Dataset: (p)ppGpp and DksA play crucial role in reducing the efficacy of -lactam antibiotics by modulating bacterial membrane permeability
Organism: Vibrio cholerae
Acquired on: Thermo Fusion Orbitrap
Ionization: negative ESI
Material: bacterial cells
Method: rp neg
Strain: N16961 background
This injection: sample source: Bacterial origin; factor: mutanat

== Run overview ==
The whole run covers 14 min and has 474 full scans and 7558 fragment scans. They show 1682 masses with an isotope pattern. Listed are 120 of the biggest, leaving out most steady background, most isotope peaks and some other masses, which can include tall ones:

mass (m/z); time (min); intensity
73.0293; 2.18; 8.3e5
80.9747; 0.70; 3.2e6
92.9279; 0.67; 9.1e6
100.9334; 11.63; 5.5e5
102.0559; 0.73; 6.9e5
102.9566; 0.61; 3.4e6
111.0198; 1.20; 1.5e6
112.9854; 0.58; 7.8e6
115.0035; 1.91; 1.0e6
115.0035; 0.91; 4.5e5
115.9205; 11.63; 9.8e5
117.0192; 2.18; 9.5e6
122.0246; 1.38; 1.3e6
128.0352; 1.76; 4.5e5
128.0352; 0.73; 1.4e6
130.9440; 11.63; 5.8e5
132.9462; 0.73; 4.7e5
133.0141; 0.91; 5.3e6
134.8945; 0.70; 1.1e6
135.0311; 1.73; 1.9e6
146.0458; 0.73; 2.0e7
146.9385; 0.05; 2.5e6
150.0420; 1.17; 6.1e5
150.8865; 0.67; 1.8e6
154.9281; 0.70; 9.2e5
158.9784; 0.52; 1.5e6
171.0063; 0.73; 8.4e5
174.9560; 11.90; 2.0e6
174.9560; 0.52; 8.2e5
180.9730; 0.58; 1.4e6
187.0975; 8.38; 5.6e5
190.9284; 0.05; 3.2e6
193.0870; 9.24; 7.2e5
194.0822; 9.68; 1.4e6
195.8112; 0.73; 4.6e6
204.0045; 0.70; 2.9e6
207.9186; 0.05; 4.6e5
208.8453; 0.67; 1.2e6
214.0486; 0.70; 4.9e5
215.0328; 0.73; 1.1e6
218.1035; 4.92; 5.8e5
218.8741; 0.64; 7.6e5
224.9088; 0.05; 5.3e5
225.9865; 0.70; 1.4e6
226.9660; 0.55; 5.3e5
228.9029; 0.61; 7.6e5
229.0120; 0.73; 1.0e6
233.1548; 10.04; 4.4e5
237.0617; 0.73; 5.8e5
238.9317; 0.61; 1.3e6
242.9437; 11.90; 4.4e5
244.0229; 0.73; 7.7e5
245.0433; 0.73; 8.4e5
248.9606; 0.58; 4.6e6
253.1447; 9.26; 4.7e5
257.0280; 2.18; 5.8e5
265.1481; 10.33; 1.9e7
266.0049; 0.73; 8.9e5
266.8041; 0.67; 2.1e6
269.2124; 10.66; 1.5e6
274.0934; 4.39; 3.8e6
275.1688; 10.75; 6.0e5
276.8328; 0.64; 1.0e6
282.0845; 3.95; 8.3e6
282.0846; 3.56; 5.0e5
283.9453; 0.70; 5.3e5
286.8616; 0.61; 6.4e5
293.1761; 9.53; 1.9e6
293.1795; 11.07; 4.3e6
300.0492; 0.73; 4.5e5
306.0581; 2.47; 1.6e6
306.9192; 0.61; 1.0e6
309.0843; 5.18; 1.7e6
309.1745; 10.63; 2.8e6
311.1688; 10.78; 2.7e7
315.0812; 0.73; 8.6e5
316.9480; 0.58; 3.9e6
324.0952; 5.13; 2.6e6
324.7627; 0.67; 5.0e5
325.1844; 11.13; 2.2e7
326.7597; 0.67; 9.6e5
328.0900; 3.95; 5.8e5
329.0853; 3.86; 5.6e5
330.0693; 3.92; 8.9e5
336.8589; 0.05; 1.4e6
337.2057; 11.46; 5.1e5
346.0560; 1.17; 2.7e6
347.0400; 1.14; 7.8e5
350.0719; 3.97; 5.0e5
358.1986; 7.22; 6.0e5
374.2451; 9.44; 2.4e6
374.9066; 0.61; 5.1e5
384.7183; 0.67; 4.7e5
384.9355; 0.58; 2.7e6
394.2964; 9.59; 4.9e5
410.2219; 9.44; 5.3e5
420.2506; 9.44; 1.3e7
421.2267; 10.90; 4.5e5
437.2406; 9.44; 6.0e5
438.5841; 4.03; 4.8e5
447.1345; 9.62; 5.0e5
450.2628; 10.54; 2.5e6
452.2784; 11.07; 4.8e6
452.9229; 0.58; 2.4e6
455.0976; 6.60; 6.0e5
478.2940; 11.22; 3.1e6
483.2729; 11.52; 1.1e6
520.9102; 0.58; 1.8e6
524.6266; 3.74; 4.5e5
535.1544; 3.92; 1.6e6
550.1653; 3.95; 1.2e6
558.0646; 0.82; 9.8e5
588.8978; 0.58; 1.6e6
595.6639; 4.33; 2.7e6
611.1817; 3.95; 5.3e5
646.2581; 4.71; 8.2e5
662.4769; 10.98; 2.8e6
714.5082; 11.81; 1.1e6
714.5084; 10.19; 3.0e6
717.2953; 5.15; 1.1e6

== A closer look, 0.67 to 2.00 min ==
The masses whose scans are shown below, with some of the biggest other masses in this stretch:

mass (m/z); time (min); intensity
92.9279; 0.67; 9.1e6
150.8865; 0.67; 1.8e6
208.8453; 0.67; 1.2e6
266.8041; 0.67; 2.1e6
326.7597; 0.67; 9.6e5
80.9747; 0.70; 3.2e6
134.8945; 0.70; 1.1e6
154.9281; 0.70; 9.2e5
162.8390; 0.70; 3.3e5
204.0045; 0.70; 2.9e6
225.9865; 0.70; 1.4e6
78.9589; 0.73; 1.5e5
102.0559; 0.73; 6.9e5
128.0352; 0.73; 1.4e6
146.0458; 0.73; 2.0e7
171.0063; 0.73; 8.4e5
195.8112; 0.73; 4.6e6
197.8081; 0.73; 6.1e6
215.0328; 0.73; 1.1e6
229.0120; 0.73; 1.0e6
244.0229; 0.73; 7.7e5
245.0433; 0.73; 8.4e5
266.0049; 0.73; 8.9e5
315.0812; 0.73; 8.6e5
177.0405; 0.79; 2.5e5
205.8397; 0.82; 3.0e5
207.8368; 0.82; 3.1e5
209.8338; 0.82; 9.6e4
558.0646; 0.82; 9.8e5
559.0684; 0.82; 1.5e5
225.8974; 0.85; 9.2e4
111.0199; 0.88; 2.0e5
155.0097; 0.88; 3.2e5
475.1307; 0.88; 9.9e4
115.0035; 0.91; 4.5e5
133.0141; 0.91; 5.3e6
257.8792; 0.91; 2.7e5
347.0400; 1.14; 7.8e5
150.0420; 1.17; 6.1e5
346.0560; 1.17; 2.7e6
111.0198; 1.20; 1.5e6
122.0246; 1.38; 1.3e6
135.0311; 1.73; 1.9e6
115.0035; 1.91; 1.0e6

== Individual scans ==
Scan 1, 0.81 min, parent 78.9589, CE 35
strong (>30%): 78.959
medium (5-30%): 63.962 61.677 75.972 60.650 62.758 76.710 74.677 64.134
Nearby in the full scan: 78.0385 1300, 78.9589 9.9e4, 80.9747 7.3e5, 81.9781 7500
Tentative composition O3P-. May be an in-source fragment. Much of the strong signal is not assigned to this ion.

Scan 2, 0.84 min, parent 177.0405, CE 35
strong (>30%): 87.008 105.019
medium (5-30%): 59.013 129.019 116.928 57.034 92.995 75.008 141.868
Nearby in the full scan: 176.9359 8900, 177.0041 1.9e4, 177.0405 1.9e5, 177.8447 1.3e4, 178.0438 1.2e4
Peaks explained: 129.019 C5H5O4-, 105.019 C3H5O4-, 87.008 C3H3O3-, 75.008 C2H3O3-, 59.013 C2H3O2-, 57.034 C3H5O-. [M-H]- of C6H10O6; best candidate, uncertain: 2-keto-3-deoxy-d-gluconic acid, O=C(O)C(=O)CC(O)C(O)CO. (p = 0.62).
Structure candidates for C6H10O6 [M-H]-, most likely first:
2-keto-3-deoxy-d-gluconic acid, O=C(O)C(=O)CC(O)C(O)CO 62%
2,4-dihydroxy-5-(hydroxymethyl)oxolane-2-carboxylic acid, O=C(O)C1(O)CC(O)C(CO)O1 4%
other 34%

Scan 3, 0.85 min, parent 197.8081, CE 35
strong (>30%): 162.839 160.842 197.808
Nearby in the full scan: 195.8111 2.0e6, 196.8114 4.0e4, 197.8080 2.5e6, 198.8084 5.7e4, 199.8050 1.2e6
Likely inorganic or metal-containing ion. (p = 0.80)

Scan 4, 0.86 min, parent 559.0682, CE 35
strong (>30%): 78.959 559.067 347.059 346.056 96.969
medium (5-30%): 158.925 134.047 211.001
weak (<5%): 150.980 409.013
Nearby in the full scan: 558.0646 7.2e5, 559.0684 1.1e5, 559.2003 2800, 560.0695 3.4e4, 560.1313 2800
Tentatively Adenosine 5'-diphosphoribose, Nc1ncnc2c1ncn2C1OC(COP(=O)(O)OP(=O)(O)OCC2OC(O)C(O)C2O)C(O)C1O or a related isomer (C15H23N5O14P2, [M-H]-). (p = 0.51) Class: Purine nucleotides. The selected precursor is its M+1 isotope peak.

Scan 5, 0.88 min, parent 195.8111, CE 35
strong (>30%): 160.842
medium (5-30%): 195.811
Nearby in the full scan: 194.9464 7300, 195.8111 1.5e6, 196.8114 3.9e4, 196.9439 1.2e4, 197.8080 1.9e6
Likely inorganic or metal-containing ion. (p = 0.80)

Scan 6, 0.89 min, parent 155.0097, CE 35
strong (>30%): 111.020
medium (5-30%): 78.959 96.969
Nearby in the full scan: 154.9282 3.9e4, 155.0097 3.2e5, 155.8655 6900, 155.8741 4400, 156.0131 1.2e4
[M-H]- of C5H4N2O4; best candidate, uncertain: Orotic acid, O=C(O)c1cc(O)nc(O)n1. (p = 0.51).
Structure candidates for C5H4N2O4 [M-H]-, most likely first:
Orotic acid, O=C(O)c1cc(O)nc(O)n1 51%
other 49%

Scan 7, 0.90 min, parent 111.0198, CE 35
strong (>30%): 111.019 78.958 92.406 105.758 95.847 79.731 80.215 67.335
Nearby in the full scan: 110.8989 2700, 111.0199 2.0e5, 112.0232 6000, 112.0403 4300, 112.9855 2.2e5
Comes out with scan 6, which has this ion among its fragments, so it may be a piece broken off in the ion source. From this scan alone: Ion formula C4H3N2O2-; adduct and structure open. May be an in-source fragment. Much of the strong signal is not assigned to this ion.

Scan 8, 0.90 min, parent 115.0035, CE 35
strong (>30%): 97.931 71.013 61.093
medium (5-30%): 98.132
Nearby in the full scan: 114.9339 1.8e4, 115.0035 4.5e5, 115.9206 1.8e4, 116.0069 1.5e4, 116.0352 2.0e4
Ion formula C4H3O4-; adduct and structure open. A better scan would help confirm this. Much of the strong signal is not assigned to this ion.

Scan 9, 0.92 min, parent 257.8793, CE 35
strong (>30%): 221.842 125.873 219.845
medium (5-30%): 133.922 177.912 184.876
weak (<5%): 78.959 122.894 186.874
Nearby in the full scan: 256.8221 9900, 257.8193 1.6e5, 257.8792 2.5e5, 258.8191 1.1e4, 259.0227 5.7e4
Likely inorganic or metal-containing ion. (p = 0.80)

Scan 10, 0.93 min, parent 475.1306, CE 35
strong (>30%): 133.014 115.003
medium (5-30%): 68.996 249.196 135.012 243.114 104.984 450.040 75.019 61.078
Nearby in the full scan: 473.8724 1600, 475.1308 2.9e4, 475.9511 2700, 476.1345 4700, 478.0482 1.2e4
Assigned ions: 133.014 C4H5O5-, 115.003 C4H3O4-. Tentative composition C16H27O16-. (p = 0.55)

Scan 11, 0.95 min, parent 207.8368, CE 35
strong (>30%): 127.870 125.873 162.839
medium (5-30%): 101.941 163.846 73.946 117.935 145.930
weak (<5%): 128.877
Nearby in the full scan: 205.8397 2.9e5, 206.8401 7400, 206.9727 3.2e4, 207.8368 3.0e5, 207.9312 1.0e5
Likely inorganic or metal-containing ion. (p = 0.80)

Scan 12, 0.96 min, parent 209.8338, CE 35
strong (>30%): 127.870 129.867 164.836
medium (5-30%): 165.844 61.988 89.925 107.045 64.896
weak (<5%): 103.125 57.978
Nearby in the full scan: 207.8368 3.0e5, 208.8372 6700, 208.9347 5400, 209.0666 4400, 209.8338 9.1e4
Likely inorganic or metal-containing ion. (p = 0.80)

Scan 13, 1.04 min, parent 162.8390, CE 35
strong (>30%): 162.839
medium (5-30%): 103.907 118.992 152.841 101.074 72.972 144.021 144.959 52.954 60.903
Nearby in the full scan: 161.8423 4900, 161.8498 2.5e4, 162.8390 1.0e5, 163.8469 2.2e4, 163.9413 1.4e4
Likely inorganic or metal-containing ion. (p = 0.65)

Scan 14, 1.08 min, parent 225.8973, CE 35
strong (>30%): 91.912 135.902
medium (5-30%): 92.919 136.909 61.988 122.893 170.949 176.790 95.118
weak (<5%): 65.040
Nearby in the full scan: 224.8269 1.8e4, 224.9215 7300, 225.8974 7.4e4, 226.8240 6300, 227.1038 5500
Likely inorganic or metal-containing ion. (p = 0.80)

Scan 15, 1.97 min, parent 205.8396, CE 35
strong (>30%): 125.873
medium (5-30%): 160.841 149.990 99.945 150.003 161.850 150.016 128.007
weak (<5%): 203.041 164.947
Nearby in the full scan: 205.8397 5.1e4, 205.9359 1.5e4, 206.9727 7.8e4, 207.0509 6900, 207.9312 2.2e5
Likely inorganic or metal-containing ion. (p = 0.80)

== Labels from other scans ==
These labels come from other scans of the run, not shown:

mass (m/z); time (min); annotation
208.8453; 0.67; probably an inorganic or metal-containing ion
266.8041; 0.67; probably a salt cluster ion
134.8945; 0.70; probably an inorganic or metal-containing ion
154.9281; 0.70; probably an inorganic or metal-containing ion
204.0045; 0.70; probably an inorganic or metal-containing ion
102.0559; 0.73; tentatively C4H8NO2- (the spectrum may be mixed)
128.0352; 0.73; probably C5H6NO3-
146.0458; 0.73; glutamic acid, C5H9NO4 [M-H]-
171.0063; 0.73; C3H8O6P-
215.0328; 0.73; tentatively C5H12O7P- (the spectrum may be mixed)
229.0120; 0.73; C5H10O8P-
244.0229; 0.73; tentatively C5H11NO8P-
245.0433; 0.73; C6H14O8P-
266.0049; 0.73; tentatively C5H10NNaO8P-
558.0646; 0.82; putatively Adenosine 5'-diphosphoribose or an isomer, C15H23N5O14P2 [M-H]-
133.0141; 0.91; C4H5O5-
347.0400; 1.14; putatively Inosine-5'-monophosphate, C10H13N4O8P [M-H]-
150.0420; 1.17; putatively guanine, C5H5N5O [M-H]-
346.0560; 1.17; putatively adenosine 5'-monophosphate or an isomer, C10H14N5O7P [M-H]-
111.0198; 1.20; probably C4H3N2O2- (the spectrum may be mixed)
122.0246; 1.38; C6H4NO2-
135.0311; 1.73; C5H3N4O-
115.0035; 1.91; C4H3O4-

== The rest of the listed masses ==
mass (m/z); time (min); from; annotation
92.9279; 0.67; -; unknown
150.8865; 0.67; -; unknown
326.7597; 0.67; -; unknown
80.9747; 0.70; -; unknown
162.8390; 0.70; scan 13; probably an inorganic or metal-containing ion
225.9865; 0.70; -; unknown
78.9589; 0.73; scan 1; tentatively O3P- (the spectrum may be mixed)
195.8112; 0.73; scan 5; probably an inorganic or metal-containing ion
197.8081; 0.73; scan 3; probably an inorganic or metal-containing ion
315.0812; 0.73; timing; probably [2M+Na-2H]- of the molecule that gives 146.0458 (glutamic acid)
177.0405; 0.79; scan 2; tentatively 2-keto-3-deoxy-d-gluconic acid, C6H10O6 [M-H]-
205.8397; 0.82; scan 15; probably an inorganic or metal-containing ion
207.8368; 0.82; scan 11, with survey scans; probably an isotope peak of 205.8397
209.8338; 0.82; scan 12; probably an inorganic or metal-containing ion
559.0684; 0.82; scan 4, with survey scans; probably an isotope peak of 558.0646
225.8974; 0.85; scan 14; probably an inorganic or metal-containing ion
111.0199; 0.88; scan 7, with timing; C4H3N2O2-, probably an in-source fragment of the molecule that gives 155.0097 (tentatively Orotic acid)
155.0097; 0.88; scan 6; tentatively Orotic acid, C5H4N2O4 [M-H]-
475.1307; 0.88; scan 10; tentatively C16H27O16-
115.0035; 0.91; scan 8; probably C4H3O4- (the spectrum may be mixed)
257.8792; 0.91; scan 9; probably an inorganic or metal-containing ion

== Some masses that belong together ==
- At 0.73 min, 2 masses probably come from one molecule, glutamic acid (C5H9NO4): 146.0458 [M-H]- and 315.0812 [2M+Na-2H]-.
- At 0.88 min, 2 masses probably come from one molecule, tentatively Orotic acid (C5H4N2O4): 155.0097 [M-H]- and 111.0199 fragment.